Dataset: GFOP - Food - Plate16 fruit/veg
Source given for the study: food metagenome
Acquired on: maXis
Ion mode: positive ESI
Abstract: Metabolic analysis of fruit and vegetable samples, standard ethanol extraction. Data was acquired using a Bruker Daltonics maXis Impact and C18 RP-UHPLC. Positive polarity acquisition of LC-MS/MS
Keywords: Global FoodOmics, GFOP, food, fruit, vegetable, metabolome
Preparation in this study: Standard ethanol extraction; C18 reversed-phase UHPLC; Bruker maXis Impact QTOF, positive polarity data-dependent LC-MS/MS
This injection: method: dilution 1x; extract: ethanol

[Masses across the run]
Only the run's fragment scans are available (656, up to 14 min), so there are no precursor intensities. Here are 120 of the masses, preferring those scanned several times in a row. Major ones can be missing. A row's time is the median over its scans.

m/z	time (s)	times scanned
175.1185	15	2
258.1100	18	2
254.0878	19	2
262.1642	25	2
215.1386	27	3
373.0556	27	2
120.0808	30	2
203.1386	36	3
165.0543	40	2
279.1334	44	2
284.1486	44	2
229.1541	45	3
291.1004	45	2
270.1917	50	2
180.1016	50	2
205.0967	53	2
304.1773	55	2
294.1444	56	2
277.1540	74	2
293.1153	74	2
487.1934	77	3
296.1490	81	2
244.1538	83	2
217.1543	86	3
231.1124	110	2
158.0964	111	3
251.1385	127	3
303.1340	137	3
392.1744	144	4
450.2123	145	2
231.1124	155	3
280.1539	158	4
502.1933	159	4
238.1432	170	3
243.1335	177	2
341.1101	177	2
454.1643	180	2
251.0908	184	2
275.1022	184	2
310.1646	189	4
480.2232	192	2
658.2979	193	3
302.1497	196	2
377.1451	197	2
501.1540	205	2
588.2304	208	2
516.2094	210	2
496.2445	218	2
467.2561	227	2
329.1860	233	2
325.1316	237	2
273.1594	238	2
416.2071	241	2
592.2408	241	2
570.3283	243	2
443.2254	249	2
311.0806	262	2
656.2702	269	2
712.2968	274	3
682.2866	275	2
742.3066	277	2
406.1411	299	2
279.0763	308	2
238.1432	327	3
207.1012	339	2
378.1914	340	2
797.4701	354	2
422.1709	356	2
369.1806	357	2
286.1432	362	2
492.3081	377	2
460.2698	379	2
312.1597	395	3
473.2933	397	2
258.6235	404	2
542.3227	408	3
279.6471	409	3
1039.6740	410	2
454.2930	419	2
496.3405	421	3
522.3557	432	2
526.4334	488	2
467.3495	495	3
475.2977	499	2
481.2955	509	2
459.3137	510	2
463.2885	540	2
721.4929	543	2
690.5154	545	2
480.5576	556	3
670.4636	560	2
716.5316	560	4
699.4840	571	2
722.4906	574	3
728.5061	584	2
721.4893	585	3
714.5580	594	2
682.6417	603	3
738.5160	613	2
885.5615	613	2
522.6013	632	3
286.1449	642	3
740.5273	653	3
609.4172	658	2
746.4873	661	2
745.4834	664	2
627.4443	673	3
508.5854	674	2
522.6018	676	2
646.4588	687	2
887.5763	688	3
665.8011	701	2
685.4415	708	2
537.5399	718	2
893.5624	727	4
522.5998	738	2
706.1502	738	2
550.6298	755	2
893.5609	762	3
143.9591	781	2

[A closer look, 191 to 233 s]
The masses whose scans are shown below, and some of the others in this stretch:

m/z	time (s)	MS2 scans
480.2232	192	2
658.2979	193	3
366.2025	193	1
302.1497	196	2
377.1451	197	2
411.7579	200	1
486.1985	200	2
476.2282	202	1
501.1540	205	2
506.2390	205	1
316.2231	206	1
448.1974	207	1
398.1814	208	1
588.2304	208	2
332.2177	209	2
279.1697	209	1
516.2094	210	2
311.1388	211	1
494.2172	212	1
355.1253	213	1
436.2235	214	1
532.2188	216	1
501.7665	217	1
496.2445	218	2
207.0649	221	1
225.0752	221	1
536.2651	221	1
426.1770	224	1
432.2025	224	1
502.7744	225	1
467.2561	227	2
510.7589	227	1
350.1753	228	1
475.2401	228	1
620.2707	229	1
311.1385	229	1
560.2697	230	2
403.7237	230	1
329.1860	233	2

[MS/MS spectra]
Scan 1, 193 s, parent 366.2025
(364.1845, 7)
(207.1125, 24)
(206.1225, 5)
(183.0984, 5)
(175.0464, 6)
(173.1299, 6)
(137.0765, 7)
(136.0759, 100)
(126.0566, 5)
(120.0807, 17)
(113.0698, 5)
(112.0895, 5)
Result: Best ion formula, uncertain: C18H28N3O5+. The call may need more than this one scan.
Peaks:
  120.0807 = C8H10N+
  136.0759 = C8H10NO+
  207.1125 = C11H15N2O2+ (C7H13NO3 lost)

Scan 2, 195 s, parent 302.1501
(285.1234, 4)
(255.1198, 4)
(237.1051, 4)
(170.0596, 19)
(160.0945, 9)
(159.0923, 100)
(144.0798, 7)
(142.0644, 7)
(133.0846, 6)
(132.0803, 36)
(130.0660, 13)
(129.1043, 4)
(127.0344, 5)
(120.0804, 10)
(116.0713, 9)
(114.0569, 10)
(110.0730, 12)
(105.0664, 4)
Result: [M+H]+ of C16H19N3O3; probably trp-pro, NC(Cc1c[nH]c2ccccc12)C(=O)N1CCCC1C(=O)O or a near isomer. Class: Carboxylic acids and derivatives.
Peaks:
  105.0664 = C3H9N2O2+ (C13H11NO lost)
  116.0713 = C5H10NO2+ (C11H10N2O lost)
  120.0804 = C8H10N+ (C8H10N2O3 lost)
  130.0660 = C9H8N+ (C7H12N2O3 lost)
  132.0803 = C9H10N+ (C7H10N2O3 lost)
  142.0644 = C10H8N+ (C6H12N2O3 lost)
  144.0798 = C10H10N+ (C6H10N2O3 lost)
  159.0923 = C10H11N2+ (C6H9NO3 lost)
  170.0596 = C11H8NO+ (C5H12N2O2 lost)
  285.1234 = C16H17N2O3+ (NH3 lost)

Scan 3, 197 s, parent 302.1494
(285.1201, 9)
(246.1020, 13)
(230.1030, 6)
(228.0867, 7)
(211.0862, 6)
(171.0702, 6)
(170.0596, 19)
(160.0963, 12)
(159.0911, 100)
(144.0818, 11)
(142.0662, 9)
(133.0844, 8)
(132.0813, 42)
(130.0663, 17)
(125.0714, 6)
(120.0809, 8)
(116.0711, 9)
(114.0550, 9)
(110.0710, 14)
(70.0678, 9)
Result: [M+H]+ of C16H19N3O3; probably trp-pro, NC(Cc1c[nH]c2ccccc12)C(=O)N1CCCC1C(=O)O or a near isomer. Class: Carboxylic acids and derivatives.
Peaks:
  110.0710 = C5H8N3+ (C11H12O3 lost)
  114.0550 = C5H8NO2+ (C11H12N2O lost)
  116.0711 = C5H10NO2+ (C11H10N2O lost)
  120.0809 = C8H10N+ (C8H10N2O3 lost)
  125.0714 = C6H9N2O+ (C10H11NO2 lost)
  132.0813 = C9H10N+ (C7H10N2O3 lost)
  159.0911 = C10H11N2+ (C6H9NO3 lost)
  170.0596 = C11H8NO+ (C5H12N2O2 lost)
  211.0862 = C13H11N2O+ (C3H9NO2 lost)

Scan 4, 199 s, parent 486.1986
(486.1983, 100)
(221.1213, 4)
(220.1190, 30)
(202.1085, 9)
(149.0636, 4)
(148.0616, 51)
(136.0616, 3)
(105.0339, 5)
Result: Best ion formula, uncertain: C23H28N5O7+.
Peaks:
  105.0339 = C7H5O+
  136.0616 = C5H6N5+
  148.0616 = C6H6N5+
  202.1085 = C10H12N5+
  220.1190 = C10H14N5O+
  486.1983 = precursor

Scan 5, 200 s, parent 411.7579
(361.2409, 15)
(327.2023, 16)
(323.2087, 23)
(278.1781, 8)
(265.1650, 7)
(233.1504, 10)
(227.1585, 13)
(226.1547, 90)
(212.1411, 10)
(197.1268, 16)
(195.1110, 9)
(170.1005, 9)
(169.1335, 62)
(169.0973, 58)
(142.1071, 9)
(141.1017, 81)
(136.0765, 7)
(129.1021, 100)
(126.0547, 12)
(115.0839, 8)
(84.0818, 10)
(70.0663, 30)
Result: Fragments with one fitting formula: 169.1335 C9H17N2O+, 169.0973 C8H13N2O2+, 129.1021 C6H13N2O+, 126.0547 C6H8NO2+. No formula scored well. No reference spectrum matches.

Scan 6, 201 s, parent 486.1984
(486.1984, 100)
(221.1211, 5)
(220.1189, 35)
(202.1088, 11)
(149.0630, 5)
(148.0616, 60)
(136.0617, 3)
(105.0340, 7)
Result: Best ion formula, uncertain: C23H28N5O7+.
Peaks:
  105.0340 = C7H5O+
  136.0617 = C5H6N5+
  148.0616 = C6H6N5+
  202.1088 = C10H12N5+
  220.1189 = C10H14N5O+
  486.1984 = precursor

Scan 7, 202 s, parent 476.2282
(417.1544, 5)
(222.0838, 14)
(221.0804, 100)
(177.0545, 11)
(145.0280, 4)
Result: Best ion formula, uncertain: C25H34NO8+.
Peaks:
  177.0545 = C10H9O3+
  221.0804 = C12H13O4+
  417.1544 = C22H25O8+ (C3H9N lost)

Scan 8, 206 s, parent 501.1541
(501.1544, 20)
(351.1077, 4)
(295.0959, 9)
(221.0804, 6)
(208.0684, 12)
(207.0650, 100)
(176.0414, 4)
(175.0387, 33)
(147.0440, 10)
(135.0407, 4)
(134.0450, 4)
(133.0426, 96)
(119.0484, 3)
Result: No formula scored well. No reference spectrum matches.

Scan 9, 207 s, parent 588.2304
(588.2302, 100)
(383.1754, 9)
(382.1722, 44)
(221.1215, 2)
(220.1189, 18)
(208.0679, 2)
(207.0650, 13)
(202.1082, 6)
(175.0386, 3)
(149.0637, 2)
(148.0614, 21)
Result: Best ion formula, uncertain: C27H34N5O10+.
Possible structures for C27H33N5O10 [M+H]+ (probability):
  10% COc1cc(C=CC(=O)OCC2OC(OCC(C)=CCNc3ncnc4nc[nH]c34)C(O)C(O)C2O)cc(OC)c1O (in silico)
  90% something else
Peaks:
  148.0614 = C6H6N5+
  175.0386 = C10H7O3+
  202.1082 = C10H12N5+
  207.0650 = C11H11O4+
  220.1189 = C10H14N5O+
  382.1722 = C16H24N5O6+
  588.2302 = precursor

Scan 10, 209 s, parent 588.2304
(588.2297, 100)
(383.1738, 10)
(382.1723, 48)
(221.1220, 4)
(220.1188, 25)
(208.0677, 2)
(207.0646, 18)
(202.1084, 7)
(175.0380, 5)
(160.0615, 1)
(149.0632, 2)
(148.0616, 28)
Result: Best ion formula, uncertain: C27H34N5O10+.
Possible structures for C27H33N5O10 [M+H]+ (probability):
  10% COc1cc(C=CC(=O)OCC2OC(OCC(C)=CCNc3ncnc4nc[nH]c34)C(O)C(O)C2O)cc(OC)c1O (in silico)
  90% something else
Peaks:
  148.0616 = C6H6N5+
  175.0380 = C10H7O3+
  202.1084 = C10H12N5+
  207.0646 = C11H11O4+
  220.1188 = C10H14N5O+
  382.1723 = C16H24N5O6+
  588.2297 = precursor

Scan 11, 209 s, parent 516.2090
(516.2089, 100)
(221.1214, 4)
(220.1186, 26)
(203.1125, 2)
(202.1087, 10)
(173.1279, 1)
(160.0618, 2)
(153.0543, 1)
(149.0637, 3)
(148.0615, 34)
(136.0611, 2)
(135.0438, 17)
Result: Fragments with one fitting formula: 160.0618 C7H6N5+, 148.0615 C6H6N5+. No formula scored well. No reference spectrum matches.

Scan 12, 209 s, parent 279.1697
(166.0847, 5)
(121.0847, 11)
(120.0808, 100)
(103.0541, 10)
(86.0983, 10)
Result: [M+H]+ of C15H22N2O3; a weak lead is H-Phe-Leu-OH, CC(C)CC(NC(=O)C(N)Cc1ccccc1)C(=O)O or something close to it. Class: Carboxylic acids and derivatives.
Peaks:
  103.0541 = C8H7+ (C7H16N2O3 lost)
  120.0808 = C8H10N+ (C7H13NO3 lost)

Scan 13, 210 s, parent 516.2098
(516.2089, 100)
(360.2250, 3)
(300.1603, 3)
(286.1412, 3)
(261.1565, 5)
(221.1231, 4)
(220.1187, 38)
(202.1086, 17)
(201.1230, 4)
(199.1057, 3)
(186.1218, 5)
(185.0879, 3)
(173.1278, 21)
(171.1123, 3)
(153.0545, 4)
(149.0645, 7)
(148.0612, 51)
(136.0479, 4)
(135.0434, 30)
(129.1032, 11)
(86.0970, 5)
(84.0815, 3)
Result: Fragments with one fitting formula: 153.0545 C8H9O3+, 86.0970 C5H12N+. No formula scored well. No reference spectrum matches.

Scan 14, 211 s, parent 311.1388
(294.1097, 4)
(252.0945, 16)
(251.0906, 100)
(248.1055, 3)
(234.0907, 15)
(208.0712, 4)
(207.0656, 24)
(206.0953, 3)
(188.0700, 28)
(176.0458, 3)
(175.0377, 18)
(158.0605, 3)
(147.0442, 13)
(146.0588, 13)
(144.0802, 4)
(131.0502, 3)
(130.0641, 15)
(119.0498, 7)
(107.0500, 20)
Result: Best ion formula, uncertain: C18H19N2O3+. Much of the strong signal is not assigned to this ion.

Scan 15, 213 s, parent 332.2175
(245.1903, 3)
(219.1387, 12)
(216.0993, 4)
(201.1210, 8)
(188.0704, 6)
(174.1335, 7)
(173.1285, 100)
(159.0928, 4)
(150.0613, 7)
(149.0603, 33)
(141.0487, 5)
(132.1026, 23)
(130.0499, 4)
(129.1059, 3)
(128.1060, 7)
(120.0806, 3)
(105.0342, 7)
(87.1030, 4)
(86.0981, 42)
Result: Best ion formula, uncertain: C15H30N3O5+. The call may need more than this one scan.
Peaks:
  105.0342 = C7H5O+
  128.1060 = C7H14NO+
  130.0499 = C5H8NO3+
  132.1026 = C6H14NO2+
  149.0603 = C9H9O2+
  173.1285 = C8H17N2O2+ (C7H13NO3 lost)
  219.1387 = C14H19O2+

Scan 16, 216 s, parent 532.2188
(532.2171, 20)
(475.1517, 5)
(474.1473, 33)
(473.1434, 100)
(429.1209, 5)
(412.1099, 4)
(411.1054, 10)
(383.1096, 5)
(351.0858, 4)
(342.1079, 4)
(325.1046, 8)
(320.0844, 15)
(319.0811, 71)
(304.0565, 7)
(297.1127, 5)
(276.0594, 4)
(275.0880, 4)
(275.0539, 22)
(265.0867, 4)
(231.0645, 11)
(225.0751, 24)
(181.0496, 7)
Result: C27H34NO10+; most likely C27H34NO10 as [M]+. No structure assigned.
Possible structures for C27H34NO10 [M]+ (probability):
  12% COc1cc(C2c3c(cc(OC)c(O)c3OC)C=C(C(=O)O)C2C(=O)OCC[N+](C)(C)C)cc(OC)c1O (in silico)
  88% something else
Peaks:
  181.0496 = C9H9O4+
  225.0751 = C11H13O5+
  231.0645 = C13H11O4+
  265.0867 = C17H13O3+
  275.0539 = C14H11O6+
  297.1127 = C18H17O4+
  319.0811 = C16H15O7+
  473.1434 = C24H25O10+ (C3H9N lost)
  532.2171 = precursor

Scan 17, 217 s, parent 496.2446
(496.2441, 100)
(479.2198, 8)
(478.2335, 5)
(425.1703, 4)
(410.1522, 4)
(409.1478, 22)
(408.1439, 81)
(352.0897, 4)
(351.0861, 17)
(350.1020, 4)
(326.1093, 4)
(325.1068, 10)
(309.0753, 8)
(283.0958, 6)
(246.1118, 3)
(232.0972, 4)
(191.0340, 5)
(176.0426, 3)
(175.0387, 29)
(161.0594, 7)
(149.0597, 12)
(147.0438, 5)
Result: C27H34N3O6+; most likely C27H33N3O6 as [M+H]+. No structure assigned.
Possible structures for C27H33N3O6 [M+H]+ (probability):
  7% COc1ccc2cc1Oc1cc(cc(OC)c1O)C=CC(=O)NCCCCNCCCNC(=O)C=C2
  4% COc1cc2cc(OC)c1C=CC(=O)NCCCCNCCCNC(=O)C=Cc1ccc(O)c(c1)O2
  4% COc1cc2ccc1Oc1cc(cc(OC)c1O)C=CC(=O)NCCCCNCCCNC(=O)C=C2 (in silico)
  85% something else
Peaks:
  147.0438 = C9H7O2+
  149.0597 = C9H9O2+
  161.0594 = C10H9O2+
  175.0387 = C10H7O3+
  191.0340 = C10H7O4+
  232.0972 = C13H14NO3+
  283.0958 = C17H15O4+
  309.0753 = C18H13O5+ (C9H21N3O lost)
  325.1068 = C19H17O5+ (C8H17N3O lost)
  350.1020 = C20H16NO5+ (C7H18N2O lost)
  351.0861 = C20H15O6+ (C7H19N3 lost)
  408.1439 = C23H22NO6+ (C4H12N2 lost)
  425.1703 = C23H25N2O6+ (C4H9N lost)
  478.2335 = C27H32N3O5+ (H2O lost)
  496.2441 = precursor

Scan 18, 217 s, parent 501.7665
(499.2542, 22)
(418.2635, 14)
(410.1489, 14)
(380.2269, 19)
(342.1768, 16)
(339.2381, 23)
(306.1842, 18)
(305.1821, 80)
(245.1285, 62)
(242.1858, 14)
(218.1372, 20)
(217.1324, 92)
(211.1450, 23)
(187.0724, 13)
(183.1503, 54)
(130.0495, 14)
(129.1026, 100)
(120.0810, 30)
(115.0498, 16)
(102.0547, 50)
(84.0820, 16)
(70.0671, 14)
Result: Fragments with one fitting formula: 130.0495 C5H8NO3+, 129.1026 C6H13N2O+, 120.0810 C8H10N+, 115.0498 C4H7N2O2+, 102.0547 C4H8NO2+. Possible markers: 120.0810 (phenylalanine immonium). No formula scored well. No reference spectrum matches.

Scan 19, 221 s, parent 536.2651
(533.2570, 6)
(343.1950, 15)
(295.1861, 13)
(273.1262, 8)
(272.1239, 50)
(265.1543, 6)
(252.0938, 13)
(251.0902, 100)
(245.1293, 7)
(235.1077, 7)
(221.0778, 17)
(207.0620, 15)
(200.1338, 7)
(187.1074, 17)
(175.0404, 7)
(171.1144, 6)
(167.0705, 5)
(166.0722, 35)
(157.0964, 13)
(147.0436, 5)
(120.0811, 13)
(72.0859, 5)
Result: Fragments with one fitting formula: 167.0705 C9H11O3+, 166.0722 C6H8N5O+, 120.0811 C8H10N+. No formula scored well. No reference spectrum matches.

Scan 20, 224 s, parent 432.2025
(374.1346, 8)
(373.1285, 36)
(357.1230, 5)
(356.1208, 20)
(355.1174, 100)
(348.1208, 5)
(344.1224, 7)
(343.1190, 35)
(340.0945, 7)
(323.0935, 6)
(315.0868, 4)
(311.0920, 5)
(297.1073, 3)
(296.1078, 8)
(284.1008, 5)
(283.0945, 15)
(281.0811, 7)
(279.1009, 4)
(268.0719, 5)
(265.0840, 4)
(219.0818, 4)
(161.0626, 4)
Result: Neutral losses: C3H9N to 373.1285. No formula scored well. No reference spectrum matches.

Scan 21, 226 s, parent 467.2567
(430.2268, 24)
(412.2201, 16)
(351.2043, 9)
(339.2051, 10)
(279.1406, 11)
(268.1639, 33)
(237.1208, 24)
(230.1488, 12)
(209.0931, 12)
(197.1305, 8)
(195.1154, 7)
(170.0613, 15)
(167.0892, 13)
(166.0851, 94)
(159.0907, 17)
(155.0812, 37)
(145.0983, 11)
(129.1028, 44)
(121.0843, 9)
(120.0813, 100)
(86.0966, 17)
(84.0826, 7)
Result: Fragments with one fitting formula: 155.0812 C7H11N2O2+, 120.0813 C8H10N+, 86.0966 C5H12N+. Possible markers: 120.0813 (phenylalanine immonium), 86.0966 (leucine or isoleucine immonium). No formula scored well. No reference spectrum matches.

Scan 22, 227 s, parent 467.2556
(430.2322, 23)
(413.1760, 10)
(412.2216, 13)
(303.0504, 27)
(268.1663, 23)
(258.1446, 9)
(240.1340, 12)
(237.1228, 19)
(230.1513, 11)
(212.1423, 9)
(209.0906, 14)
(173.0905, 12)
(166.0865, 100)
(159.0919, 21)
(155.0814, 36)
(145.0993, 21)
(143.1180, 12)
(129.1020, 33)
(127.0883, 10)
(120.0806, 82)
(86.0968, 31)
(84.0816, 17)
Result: Fragments with one fitting formula: 166.0865 C9H12NO2+, 159.0919 C10H11N2+, 155.0814 C7H11N2O2+, 143.1180 C7H15N2O+, 129.1020 C6H13N2O+, 120.0806 C8H10N+, 86.0968 C5H12N+. Possible markers: 159.0919 (tryptophan immonium), 120.0806 (phenylalanine immonium), 86.0968 (leucine or isoleucine immonium). No formula scored well. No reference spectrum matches.

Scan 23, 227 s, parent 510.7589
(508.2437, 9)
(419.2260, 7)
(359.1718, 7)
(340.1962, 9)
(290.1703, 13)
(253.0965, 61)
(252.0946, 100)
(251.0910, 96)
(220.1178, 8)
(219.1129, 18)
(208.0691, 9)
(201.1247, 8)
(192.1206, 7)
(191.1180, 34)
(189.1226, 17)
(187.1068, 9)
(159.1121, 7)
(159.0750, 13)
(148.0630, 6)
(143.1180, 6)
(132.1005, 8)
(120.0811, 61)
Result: Fragments with one fitting formula: 143.1180 C7H15N2O+, 120.0811 C8H10N+. Possible markers: 120.0811 (phenylalanine immonium). No formula scored well. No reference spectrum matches.

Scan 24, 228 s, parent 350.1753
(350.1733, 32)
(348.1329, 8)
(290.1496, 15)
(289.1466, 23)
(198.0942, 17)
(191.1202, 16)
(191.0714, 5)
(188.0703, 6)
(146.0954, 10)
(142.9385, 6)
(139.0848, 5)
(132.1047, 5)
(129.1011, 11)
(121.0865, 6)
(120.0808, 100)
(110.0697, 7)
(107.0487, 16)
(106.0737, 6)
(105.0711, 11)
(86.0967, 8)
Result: Fragments with one fitting formula: 120.0808 C8H10N+, 86.0967 C5H12N+. Possible markers: 120.0808 (phenylalanine immonium). No formula scored well. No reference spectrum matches.

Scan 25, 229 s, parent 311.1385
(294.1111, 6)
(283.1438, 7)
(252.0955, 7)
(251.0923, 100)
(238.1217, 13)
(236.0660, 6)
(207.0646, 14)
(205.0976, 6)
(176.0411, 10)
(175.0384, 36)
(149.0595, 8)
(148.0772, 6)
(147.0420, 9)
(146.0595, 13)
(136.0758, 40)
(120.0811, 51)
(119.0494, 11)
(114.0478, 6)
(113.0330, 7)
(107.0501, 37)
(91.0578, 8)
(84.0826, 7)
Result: Best ion formula, uncertain: C18H19N2O3+.
Possible structures for C18H18N2O3 [M+H]+ (probability):
  28% cyclo(L-Tyr-Phe), O=C1NC(Cc2ccc(O)cc2)C(=O)NC1Cc1ccccc1
  72% something else
Peaks:
  119.0494 = C8H7O+ (C10H12N2O2 lost)
  120.0811 = C8H10N+ (C10H9NO3 lost)
  136.0758 = C8H10NO+ (C10H9NO2 lost)
  146.0595 = C9H8NO+ (C9H11NO2 lost)
  149.0595 = C9H9O2+ (C9H10N2O lost)
  175.0384 = C10H7O3+ (C8H12N2 lost)
  205.0976 = C11H13N2O2+ (C7H6O lost)
  238.1217 = C16H16NO+ (C2H3NO2 lost)
  283.1438 = C17H19N2O2+ (CO lost)
  294.1111 = C18H16NO3+ (NH3 lost)

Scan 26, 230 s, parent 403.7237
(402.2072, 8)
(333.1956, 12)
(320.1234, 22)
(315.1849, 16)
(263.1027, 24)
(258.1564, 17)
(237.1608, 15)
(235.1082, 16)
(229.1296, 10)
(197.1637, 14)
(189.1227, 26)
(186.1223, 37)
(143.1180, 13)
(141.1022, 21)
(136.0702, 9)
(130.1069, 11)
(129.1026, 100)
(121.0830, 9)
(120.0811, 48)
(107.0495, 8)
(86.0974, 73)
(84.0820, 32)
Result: Fragments with one fitting formula: 143.1180 C7H15N2O+, 141.1022 C7H13N2O+, 129.1026 C6H13N2O+, 120.0811 C8H10N+, 107.0495 C7H7O+. Possible markers: 120.0811 (phenylalanine immonium). No formula scored well. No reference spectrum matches.

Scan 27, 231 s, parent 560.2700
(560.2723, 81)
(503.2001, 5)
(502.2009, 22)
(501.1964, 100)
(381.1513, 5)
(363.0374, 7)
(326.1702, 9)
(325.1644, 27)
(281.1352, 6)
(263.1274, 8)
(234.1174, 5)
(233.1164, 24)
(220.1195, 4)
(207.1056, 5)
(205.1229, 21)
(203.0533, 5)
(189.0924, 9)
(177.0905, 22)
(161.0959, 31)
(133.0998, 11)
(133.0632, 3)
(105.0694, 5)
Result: Neutral losses: C3H9N to 501.1964. Fragments with one fitting formula: 105.0694 C8H9+. No formula scored well. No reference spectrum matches.

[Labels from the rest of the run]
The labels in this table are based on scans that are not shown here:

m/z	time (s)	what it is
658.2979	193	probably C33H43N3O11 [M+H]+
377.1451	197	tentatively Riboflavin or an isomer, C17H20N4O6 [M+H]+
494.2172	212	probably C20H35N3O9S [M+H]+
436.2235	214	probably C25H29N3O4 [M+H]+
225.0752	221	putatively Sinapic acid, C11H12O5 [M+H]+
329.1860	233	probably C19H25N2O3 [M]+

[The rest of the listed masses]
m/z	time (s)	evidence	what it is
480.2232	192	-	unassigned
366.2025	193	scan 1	tentatively C18H28N3O5+
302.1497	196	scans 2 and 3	likely trp-pro or an isomer, C16H19N3O3 [M+H]+
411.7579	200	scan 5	unassigned
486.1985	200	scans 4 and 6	tentatively C23H28N5O7+
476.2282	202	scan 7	tentatively C25H34NO8+
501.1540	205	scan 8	unassigned
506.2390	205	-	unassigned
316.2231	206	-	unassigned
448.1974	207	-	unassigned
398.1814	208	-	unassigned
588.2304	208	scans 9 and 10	tentatively C27H34N5O10+
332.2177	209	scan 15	tentatively C15H30N3O5+
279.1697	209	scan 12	tentatively H-Phe-Leu-OH or an isomer, C15H22N2O3 [M+H]+
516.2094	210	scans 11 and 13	unassigned
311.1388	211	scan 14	tentatively C18H19N2O3+ (the spectrum may be mixed)
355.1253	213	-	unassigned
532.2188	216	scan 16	probably C27H34NO10 [M]+
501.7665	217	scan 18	unassigned
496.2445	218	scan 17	probably C27H33N3O6 [M+H]+
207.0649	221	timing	probably [M+H-H2O]+ of the molecule that gives 225.0752 (putatively Sinapic acid)
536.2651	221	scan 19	unassigned
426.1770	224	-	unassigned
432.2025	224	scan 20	unassigned
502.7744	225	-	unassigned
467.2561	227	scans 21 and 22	unassigned
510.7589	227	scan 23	unassigned
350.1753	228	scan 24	unassigned
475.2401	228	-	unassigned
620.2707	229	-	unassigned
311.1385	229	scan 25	tentatively C18H19N2O3+
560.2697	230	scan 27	unassigned
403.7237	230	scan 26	unassigned

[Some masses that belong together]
- At 221 s, 2 masses probably come from one molecule, putatively Sinapic acid (C11H12O5): 225.0752 [M+H]+ and 207.0649 [M+H-H2O]+.